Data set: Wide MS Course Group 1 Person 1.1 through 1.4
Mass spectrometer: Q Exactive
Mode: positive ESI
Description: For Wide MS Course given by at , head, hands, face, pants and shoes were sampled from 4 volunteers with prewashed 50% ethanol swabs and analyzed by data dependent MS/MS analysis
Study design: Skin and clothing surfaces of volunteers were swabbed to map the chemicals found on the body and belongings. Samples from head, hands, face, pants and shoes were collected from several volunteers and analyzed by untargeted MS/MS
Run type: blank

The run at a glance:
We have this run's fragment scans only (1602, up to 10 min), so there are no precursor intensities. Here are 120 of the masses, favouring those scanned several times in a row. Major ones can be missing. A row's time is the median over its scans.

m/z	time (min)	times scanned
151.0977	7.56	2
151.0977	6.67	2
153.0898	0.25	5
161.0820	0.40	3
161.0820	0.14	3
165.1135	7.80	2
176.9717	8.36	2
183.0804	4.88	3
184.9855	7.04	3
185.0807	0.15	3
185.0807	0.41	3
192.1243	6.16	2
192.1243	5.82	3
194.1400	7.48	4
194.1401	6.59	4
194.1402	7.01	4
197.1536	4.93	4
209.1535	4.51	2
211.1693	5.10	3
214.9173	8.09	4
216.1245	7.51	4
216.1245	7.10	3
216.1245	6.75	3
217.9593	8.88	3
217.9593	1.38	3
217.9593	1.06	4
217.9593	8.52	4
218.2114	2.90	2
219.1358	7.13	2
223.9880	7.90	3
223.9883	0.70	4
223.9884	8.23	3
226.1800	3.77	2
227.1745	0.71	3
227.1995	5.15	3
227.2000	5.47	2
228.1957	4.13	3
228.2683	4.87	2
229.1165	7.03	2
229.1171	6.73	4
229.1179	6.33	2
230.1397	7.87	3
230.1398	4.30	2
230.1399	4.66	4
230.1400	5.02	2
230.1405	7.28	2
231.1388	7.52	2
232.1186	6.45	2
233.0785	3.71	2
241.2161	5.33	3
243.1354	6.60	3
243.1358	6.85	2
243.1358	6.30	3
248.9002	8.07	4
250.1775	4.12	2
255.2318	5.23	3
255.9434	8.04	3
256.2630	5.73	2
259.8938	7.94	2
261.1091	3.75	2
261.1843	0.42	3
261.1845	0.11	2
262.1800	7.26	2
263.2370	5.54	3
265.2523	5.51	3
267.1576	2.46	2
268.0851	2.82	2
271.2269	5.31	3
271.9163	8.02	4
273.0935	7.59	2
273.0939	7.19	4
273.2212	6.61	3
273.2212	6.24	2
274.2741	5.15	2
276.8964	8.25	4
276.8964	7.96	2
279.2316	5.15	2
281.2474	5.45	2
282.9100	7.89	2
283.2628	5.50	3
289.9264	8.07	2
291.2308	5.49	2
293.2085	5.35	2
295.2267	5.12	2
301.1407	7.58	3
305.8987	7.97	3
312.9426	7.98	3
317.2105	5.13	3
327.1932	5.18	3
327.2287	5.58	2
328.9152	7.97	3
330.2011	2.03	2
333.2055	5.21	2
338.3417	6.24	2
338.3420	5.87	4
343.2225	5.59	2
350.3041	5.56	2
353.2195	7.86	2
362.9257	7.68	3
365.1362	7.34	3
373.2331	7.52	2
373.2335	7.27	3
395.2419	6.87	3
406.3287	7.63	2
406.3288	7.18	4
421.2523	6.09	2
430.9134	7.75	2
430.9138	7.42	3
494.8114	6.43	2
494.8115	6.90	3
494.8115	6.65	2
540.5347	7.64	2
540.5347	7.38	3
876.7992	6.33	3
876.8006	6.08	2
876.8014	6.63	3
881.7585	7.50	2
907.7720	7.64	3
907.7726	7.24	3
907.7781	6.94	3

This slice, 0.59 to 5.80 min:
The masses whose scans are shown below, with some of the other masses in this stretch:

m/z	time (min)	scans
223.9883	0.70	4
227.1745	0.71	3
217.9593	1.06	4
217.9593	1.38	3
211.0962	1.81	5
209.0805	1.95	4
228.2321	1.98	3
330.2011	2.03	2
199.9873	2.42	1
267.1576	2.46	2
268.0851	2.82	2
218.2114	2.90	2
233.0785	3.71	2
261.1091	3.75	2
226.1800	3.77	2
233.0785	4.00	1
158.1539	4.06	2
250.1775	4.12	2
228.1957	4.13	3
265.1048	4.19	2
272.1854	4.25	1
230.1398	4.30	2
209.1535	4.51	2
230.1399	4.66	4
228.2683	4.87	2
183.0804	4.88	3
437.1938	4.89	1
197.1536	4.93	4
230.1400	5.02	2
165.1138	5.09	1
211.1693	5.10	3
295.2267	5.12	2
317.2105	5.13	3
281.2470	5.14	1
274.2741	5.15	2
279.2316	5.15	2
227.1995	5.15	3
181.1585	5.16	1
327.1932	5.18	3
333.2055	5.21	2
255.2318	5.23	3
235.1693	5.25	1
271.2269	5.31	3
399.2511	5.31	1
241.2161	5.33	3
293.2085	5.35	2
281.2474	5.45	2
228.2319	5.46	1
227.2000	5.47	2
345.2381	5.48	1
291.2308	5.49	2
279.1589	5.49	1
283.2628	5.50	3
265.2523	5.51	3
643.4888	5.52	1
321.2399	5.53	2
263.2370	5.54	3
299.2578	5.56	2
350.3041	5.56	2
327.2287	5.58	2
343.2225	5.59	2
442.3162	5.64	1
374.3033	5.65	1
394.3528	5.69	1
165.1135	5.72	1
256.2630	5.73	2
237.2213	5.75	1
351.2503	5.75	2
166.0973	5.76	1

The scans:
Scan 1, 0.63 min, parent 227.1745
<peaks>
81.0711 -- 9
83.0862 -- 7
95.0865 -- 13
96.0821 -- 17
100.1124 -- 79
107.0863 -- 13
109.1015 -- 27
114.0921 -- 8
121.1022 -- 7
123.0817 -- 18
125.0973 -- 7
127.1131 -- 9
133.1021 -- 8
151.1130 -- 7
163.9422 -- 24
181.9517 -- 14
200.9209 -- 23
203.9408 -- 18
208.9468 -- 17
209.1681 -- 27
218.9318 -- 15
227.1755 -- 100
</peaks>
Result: Ion formula probably C12H23N2O2+. A better scan would help confirm this.
Annotated peaks: 81.0711 = C6H9+ | 83.0862 = C6H11+ | 95.0865 = C7H11+ | 96.0821 = C6H10N+ | 100.1124 = C6H14N+ | 107.0863 = C8H11+ | 109.1015 = C8H13+ | 114.0921 = C6H12NO+ | 121.1022 = C9H13+ | 123.0817 = C8H11O+ | 125.0973 = C8H13O+ | 127.1131 = C8H15O+ | 133.1021 = C10H13+ | 151.1130 = C10H15O+ loss of C2H8N2O | 227.1755 = C12H23N2O2+ precursor

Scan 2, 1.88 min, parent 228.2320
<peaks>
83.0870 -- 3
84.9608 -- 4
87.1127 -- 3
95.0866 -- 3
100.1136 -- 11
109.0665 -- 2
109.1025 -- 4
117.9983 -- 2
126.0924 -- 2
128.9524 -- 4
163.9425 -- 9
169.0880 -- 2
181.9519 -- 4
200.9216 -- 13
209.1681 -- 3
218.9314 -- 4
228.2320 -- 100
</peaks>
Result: Likely inorganic or metal-containing ion. A better scan would help confirm this.

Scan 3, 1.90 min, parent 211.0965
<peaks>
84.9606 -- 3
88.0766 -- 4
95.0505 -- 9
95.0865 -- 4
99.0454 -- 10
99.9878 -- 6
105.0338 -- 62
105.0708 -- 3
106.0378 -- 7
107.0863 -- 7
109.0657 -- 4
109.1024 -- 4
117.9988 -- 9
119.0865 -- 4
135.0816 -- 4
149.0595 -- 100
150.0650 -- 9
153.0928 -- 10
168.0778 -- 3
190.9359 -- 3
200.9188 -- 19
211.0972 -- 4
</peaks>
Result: Tentatively 2-(2-Hydroxyethoxy)ethyl benzoate, O=C(OCCOCCO)c1ccccc1 or a related isomer (C11H14O4, [M+H]+).
Annotated peaks: 95.0865 = C7H11+ | 99.0454 = C5H7O2+ | 105.0338 = C7H5O+ | 107.0863 = C8H11+ | 109.0657 = C7H9O+ | 109.1024 = C8H13+ | 119.0865 = C9H11+ loss of C2H4O4 | 135.0816 = C9H11O+ loss of C2H4O3 | 149.0595 = C9H9O2+ loss of C2H6O2 | 211.0972 = C11H15O4+ precursor
Possible structures for C11H14O4 [M+H]+ (probability): 43% 2-(2-Hydroxyethoxy)ethyl benzoate, O=C(OCCOCCO)c1ccccc1 | 57% none of these

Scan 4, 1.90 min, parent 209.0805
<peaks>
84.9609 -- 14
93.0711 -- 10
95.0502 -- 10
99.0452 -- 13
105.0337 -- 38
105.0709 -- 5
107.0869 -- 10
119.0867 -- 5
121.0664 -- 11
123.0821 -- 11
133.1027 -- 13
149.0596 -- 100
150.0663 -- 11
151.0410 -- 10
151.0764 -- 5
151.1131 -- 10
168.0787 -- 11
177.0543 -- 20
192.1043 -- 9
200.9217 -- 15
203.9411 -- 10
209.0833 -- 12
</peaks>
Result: Likely formula C11H12O4 ([M+H]+, ion C11H13O4+).
Annotated peaks: 93.0711 = C7H9+ | 95.0502 = C6H7O+ | 99.0452 = C5H7O2+ | 105.0337 = C7H5O+ | 105.0709 = C8H9+ | 107.0869 = C8H11+ | 119.0867 = C9H11+ loss of C2H2O4 | 149.0596 = C9H9O2+ loss of C2H4O2 | 151.0764 = C9H11O2+ loss of C2H2O2 | 168.0787 = C9H12O3+• | 209.0833 = C11H13O4+ precursor

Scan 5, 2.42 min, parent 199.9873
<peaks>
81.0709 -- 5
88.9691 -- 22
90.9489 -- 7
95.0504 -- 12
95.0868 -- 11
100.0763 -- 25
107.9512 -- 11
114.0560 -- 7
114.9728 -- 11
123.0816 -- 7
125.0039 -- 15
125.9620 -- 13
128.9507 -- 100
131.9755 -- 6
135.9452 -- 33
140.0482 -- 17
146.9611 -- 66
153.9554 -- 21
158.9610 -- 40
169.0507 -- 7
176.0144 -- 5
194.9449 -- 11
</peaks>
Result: Likely inorganic or metal-containing ion.

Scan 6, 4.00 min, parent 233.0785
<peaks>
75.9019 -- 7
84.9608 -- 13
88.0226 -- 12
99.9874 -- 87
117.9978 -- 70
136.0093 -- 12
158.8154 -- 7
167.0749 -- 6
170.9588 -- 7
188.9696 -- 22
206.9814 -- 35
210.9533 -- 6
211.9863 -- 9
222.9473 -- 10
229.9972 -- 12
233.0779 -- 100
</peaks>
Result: The ion is C11H14NaO4+. Another ion of the same compound would help confirm this. Much of the strong signal is not assigned to this ion.

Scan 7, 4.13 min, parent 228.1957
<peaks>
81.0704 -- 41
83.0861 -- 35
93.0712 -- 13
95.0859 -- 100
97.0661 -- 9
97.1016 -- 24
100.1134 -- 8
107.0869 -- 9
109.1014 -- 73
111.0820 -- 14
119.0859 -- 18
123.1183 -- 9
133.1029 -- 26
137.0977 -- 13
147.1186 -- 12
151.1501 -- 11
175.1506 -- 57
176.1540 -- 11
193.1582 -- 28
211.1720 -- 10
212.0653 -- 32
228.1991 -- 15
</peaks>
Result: The ion is C13H26NO2+. A better scan would help confirm this.
Annotated peaks: 81.0704 = C6H9+ | 83.0861 = C6H11+ | 93.0712 = C7H9+ | 95.0859 = C7H11+ | 97.0661 = C6H9O+ | 97.1016 = C7H13+ | 107.0869 = C8H11+ | 109.1014 = C8H13+ | 119.0859 = C9H11+ | 123.1183 = C9H15+ | 228.1991 = C13H26NO2+ precursor

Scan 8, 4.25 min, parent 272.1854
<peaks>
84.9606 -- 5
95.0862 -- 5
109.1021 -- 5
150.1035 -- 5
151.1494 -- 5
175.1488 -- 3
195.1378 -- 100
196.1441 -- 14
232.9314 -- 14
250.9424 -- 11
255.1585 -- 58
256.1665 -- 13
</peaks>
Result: Likely formula C14H22O4 ([M+NH4]+, ion C14H26NO4+).

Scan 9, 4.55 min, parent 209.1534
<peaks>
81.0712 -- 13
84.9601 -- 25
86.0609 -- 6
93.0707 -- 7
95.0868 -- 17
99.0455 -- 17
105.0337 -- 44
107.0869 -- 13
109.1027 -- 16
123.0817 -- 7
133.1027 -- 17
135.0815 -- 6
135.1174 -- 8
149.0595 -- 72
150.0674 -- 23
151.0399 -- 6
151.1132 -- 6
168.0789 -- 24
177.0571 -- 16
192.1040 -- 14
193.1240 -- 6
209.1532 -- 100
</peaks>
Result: Ion formula probably C13H21O2+. A better scan would help confirm this.

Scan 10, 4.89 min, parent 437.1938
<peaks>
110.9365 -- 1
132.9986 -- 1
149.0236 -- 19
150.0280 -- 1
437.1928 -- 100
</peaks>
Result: Likely formula C21H34O7 ([M+K]+, ion C21H34KO7+). A better scan would help confirm this.
Annotated peaks: 149.0236 = C8H5O3+ | 437.1928 = C21H34KO7+ precursor

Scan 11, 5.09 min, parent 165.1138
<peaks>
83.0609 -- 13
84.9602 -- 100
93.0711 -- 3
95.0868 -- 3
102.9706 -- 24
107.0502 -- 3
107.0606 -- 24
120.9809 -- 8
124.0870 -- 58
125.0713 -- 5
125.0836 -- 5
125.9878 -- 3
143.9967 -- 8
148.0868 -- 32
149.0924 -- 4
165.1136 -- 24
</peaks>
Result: Ion formula probably C8H13N4+.
Annotated peaks: 83.0609 = C4H7N2+ loss of C4H6N2 | 107.0606 = C6H7N2+ loss of C2H6N2 | 124.0870 = C6H10N3+ loss of C2H3N | 125.0836 = C5H9N4+ loss of C3H4 | 148.0868 = C8H10N3+ loss of NH3 | 165.1136 = C8H13N4+ precursor

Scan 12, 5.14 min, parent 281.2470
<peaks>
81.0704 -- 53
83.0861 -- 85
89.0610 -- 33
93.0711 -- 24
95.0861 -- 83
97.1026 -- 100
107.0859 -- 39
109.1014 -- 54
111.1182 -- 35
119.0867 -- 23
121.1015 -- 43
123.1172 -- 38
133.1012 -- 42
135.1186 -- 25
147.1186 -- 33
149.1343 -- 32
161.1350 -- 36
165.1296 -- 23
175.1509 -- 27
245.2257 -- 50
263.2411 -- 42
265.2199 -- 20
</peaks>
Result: The ion is C18H33O2+. A better scan would help confirm this.
Annotated peaks: 81.0704 = C6H9+ | 83.0861 = C6H11+ | 93.0711 = C7H9+ | 95.0861 = C7H11+ | 107.0859 = C8H11+ | 109.1014 = C8H13+ | 111.1182 = C8H15+ | 119.0867 = C9H11+ | 121.1015 = C9H13+ | 123.1172 = C9H15+ | 133.1012 = C10H13+

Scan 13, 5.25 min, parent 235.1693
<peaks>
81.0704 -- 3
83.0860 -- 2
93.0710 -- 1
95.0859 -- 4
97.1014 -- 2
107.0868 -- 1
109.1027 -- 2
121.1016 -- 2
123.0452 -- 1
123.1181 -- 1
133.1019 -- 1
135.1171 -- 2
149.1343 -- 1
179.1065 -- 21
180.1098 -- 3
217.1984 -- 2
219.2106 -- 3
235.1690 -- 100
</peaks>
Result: Likely formula C15H22O2 ([M+H]+, ion C15H23O2+).
Annotated peaks: 81.0704 = C6H9+ | 83.0860 = C6H11+ | 93.0710 = C7H9+ | 95.0859 = C7H11+ | 97.1014 = C7H13+ | 107.0868 = C8H11+ | 121.1016 = C9H13+ | 123.0452 = C7H7O2+ | 123.1181 = C9H15+ | 135.1171 = C10H15+ | 179.1065 = C11H15O2+ loss of C4H8 | 235.1690 = C15H23O2+ precursor
Possible structures for C15H22O2 [M+H]+ (probability): 38% 3,5-Ditert-butyl-4-hydroxybenzaldehyde, CC(C)(C)c1cc(C=O)cc(C(C)(C)C)c1O | 6% 3,5-Di-tert-butylsalicylaldehyde, CC(C)(C)c1cc(C=O)c(O)c(C(C)(C)C)c1 | 56% none of these

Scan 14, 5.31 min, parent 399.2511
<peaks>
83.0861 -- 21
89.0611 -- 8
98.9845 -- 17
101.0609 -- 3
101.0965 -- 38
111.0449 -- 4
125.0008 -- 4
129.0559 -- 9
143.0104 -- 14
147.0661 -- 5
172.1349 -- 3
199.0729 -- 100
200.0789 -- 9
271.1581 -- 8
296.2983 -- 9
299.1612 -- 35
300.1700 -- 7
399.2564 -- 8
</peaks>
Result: [M+H]+ of C18H39O7P, probably Tri(butoxyethyl)phosphate, CCCCOCCOP(=O)(OCCOCCCC)OCCOCCCC.
Annotated peaks: 83.0861 = C6H11+ | 98.9845 = H4O4P+ | 101.0965 = C6H13O+ (*CCOCCCC) | 111.0449 = C6H7O2+ | 129.0559 = C6H9O3+ | 143.0104 = C2H8O5P+ | 147.0661 = C6H11O4+ | 199.0729 = C6H16O5P+ | 399.2564 = C18H40O7P+ precursor
Possible structures for C18H39O7P [M+H]+ (probability): 87% Tri(butoxyethyl)phosphate, CCCCOCCOP(=O)(OCCOCCCC)OCCOCCCC | 13% none of these

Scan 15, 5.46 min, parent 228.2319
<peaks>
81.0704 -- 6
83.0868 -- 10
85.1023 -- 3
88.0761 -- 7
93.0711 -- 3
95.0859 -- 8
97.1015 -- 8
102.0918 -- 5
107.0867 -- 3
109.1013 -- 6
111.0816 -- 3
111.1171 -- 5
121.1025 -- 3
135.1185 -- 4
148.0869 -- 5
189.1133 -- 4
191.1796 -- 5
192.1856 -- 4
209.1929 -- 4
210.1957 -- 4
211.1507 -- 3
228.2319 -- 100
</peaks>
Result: Likely formula C14H29NO ([M+H]+, ion C14H30NO+).
Annotated peaks: 81.0704 = C6H9+ | 83.0868 = C6H11+ | 85.1023 = C6H13+ | 88.0761 = C4H10NO+ | 93.0711 = C7H9+ | 95.0859 = C7H11+ | 97.1015 = C7H13+ | 102.0918 = C5H12NO+ | 107.0867 = C8H11+ | 109.1013 = C8H13+ | 111.0816 = C7H11O+ | 111.1171 = C8H15+ | 121.1025 = C9H13+ | 228.2319 = C14H30NO+ precursor
Possible structures for C14H29NO [M+H]+ (probability): 15% Tetradecanamide, CCCCCCCCCCCCCC(N)=O | 85% none of these

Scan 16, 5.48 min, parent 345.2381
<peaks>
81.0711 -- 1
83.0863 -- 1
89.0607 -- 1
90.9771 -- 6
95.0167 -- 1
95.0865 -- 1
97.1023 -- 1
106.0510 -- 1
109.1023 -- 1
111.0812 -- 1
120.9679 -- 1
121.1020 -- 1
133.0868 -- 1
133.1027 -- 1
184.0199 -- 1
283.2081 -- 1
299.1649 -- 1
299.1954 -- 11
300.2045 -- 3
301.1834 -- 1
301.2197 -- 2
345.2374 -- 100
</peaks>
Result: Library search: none. No formula scored well. Low-mass fragments fit 133.0868 C6H13O3+, 121.1020 C9H13+, 111.0812 C7H11O+, 83.0863 C6H11+.

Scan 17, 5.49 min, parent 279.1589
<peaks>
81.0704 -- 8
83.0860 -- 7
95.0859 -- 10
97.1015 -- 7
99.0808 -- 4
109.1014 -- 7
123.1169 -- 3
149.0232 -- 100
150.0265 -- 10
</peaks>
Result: Likely formula C16H22O4 ([M+H]+, ion C16H23O4+). Class: Benzene and substituted derivatives.
Annotated peaks: 81.0704 = C6H9+ | 83.0860 = C6H11+ | 95.0859 = C7H11+ | 97.1015 = C7H13+ | 109.1014 = C8H13+ | 149.0232 = C8H5O3+

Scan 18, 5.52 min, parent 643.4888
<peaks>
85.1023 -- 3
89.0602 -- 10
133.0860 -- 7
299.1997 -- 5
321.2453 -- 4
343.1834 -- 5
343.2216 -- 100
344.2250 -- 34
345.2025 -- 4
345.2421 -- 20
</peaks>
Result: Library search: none. No formula scored well. Low-mass fragments fit 133.0860 C6H13O3+, 89.0602 C4H9O2+.

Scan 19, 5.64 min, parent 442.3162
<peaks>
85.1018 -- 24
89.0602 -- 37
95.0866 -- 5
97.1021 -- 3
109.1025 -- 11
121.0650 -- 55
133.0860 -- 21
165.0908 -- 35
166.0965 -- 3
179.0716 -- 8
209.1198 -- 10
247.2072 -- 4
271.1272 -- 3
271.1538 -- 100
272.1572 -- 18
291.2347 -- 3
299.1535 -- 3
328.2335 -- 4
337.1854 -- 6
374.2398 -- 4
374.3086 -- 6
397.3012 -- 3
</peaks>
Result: Likely formula C24H40O6 ([M+NH4]+, ion C24H44NO6+).
Annotated peaks: 85.1018 = C6H13+ | 95.0866 = C7H11+ | 109.1025 = C8H13+ | 121.0650 = C8H9O+ | 165.0908 = C10H13O2+ | 179.0716 = C10H11O3+ | 209.1198 = C15H15N+•

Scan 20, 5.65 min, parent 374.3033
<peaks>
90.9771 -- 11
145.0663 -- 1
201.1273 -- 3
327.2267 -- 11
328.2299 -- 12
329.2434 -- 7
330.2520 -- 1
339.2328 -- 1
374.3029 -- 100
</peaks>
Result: The ion is C22H41NNaO2+. Another ion of the same compound would help confirm this.

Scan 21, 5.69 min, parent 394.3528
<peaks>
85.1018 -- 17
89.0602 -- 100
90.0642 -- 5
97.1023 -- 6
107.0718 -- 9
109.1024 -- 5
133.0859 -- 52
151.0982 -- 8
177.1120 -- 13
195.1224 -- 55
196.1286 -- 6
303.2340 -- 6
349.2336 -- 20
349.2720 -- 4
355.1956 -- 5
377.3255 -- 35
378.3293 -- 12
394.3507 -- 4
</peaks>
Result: Likely formula C21H44O5 ([M+NH4]+, ion C21H48NO5+). Class: Organooxygen compounds. A better scan would help confirm this.
Annotated peaks: 85.1018 = C6H13+ | 97.1023 = C7H13+ | 109.1024 = C8H13+ | 394.3507 = C21H48NO5+ precursor
Possible structures for C21H44O5 [M+NH4]+ (probability): 12% 2-[2-[2-(2-tridecoxyethoxy)ethoxy]ethoxy]ethanol, CCCCCCCCCCCCCOCCOCCOCCOCCO | 6% 2-[2-[2-(2-tridecan-7-yloxyethoxy)ethoxy]ethoxy]ethanol, CCCCCCC(CCCCCC)OCCOCCOCCOCCO | 4% CCCCCCCCCCCC(C)OCCOCCOCCOCCO (in silico) | 78% none of these

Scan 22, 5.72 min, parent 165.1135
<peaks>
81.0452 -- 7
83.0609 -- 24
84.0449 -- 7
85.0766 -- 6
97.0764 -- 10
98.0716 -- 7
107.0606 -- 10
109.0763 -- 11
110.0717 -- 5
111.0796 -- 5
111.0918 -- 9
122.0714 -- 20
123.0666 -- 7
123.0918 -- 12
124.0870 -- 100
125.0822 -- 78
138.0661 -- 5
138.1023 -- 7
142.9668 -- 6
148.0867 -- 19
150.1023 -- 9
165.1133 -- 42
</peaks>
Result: The ion is C8H13N4+.
Annotated peaks: 81.0452 = C4H5N2+ loss of C4H8N2 | 83.0609 = C4H7N2+ loss of C4H6N2 | 85.0766 = C4H9N2+ loss of C4H4N2 | 97.0764 = C5H9N2+ loss of C3H4N2 | 98.0716 = C4H8N3+ loss of C4H5N | 107.0606 = C6H7N2+ loss of C2H6N2 | 109.0763 = C6H9N2+ loss of C2H4N2 | 110.0717 = C5H8N3+ loss of C3H5N | 111.0918 = C6H11N2+ loss of C2H2N2 | 122.0714 = C6H8N3+ loss of C2H5N | 123.0666 = C5H7N4+ loss of C3H6 | 123.0918 = C7H11N2+ loss of CH2N2 | 124.0870 = C6H10N3+ loss of C2H3N | 125.0822 = C5H9N4+ loss of C3H4 | 138.1023 = C7H12N3+ loss of HCN | 148.0867 = C8H10N3+ loss of NH3 | 165.1133 = C8H13N4+ precursor

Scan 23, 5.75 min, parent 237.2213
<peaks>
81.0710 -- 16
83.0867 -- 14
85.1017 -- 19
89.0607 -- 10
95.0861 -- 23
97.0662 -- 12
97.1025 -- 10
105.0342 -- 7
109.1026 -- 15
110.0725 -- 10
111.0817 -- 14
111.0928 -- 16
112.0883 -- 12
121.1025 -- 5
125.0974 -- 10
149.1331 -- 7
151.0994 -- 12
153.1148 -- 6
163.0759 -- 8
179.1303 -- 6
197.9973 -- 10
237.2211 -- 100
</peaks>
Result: The ion is C16H29O+.
Annotated peaks: 81.0710 = C6H9+ | 83.0867 = C6H11+ | 85.1017 = C6H13+ | 95.0861 = C7H11+ | 97.1025 = C7H13+ | 109.1026 = C8H13+ | 111.0817 = C7H11O+ | 121.1025 = C9H13+ | 125.0974 = C8H13O+ | 149.1331 = C11H17+ loss of C5H12O | 237.2211 = C16H29O+ precursor

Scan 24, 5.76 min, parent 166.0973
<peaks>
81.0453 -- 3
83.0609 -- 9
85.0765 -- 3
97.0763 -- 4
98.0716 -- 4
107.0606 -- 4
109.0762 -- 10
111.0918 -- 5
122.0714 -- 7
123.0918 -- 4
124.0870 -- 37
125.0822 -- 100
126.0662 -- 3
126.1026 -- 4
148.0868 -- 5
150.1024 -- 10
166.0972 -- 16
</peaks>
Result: Ion formula probably C8H12N3O+. This spectrum alone may not be enough to confirm it.

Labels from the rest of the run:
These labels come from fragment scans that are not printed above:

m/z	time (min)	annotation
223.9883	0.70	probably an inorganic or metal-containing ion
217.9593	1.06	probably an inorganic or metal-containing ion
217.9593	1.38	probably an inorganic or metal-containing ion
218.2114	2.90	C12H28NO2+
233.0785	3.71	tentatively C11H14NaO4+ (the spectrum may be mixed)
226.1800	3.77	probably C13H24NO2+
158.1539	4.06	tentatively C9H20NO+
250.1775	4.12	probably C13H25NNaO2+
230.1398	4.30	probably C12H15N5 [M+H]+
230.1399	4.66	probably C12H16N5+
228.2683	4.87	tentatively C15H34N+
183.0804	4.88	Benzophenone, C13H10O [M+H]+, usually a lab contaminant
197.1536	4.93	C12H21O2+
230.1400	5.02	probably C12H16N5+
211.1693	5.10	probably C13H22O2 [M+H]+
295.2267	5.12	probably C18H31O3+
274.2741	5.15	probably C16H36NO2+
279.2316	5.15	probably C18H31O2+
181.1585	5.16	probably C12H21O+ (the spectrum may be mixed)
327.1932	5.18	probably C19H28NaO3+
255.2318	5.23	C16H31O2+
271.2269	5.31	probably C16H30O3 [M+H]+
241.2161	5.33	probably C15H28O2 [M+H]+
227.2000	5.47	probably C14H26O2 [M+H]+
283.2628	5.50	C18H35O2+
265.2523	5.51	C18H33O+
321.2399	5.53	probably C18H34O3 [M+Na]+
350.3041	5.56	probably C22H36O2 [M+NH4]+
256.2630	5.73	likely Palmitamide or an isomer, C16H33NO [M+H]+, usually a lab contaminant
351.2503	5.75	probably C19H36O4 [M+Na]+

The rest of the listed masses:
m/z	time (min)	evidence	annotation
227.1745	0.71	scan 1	tentatively C12H23N2O2+
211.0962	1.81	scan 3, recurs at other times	tentatively 2-(2-Hydroxyethoxy)ethyl benzoate or an isomer, C11H14O4 [M+H]+, usually a lab contaminant (perhaps background, or a peak's tail)
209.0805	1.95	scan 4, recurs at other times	probably C11H12O4 [M+H]+ (perhaps background, or a peak's tail)
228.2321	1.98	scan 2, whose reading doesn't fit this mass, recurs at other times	not assigned (perhaps background, or a peak's tail)
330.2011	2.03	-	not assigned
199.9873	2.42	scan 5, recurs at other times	probably an inorganic or metal-containing ion (perhaps background, or a peak's tail)
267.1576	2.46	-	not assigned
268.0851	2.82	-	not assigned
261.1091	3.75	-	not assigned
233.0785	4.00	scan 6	probably C11H14NaO4+ (the spectrum may be mixed)
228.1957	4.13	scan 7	probably C13H26NO2+
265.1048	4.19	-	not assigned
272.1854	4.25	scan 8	probably C14H22O4 [M+NH4]+
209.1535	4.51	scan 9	tentatively C13H21O2+
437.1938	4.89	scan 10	probably C21H34O7 [M+K]+
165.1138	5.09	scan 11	tentatively C8H13N4+
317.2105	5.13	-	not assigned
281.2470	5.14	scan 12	probably C18H33O2+
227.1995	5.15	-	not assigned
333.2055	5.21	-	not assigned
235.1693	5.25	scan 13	probably C15H22O2 [M+H]+
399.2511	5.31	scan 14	likely Tri(butoxyethyl)phosphate, C18H39O7P [M+H]+, usually a lab contaminant
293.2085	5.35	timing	probably [M+Na]+ of the molecule that gives 271.2269 (C16H30O3)
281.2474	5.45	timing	probably [M+H-H2O]+ of the molecule that gives 321.2399 (C18H34O3)
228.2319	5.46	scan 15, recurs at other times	probably C14H29NO [M+H]+ (perhaps background, or a peak's tail)
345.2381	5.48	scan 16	not assigned
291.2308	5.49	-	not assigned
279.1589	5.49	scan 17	probably C16H22O4 [M+H]+
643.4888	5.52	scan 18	not assigned
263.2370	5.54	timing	probably [M+H-2H2O]+ of the molecule that gives 321.2399 (C18H34O3)
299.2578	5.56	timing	probably [M+H]+ of the molecule that gives 321.2399 (C18H34O3)
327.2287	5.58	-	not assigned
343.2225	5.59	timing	probably [M+2Na-H]+ of the molecule that gives 321.2399 (C18H34O3)
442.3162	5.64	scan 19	probably C24H40O6 [M+NH4]+, in a PEG-type series, so probably a contaminant
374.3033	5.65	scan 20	probably C22H41NNaO2+
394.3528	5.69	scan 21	probably C21H44O5 [M+NH4]+
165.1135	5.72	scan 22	C8H13N4+
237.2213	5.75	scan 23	C16H29O+
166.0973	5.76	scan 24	tentatively C8H12N3O+

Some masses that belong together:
- At 5.31 min, 2 masses probably come from one molecule, C16H30O3: 271.2269 [M+H]+ and 293.2085 [M+Na]+.
- At 5.53 min, 5 masses probably come from one molecule, C18H34O3: 321.2399 [M+Na]+, 299.2578 [M+H]+, 281.2474 [M+H-H2O]+, 263.2370 [M+H-2H2O]+ and 343.2225 [M+2Na-H]+.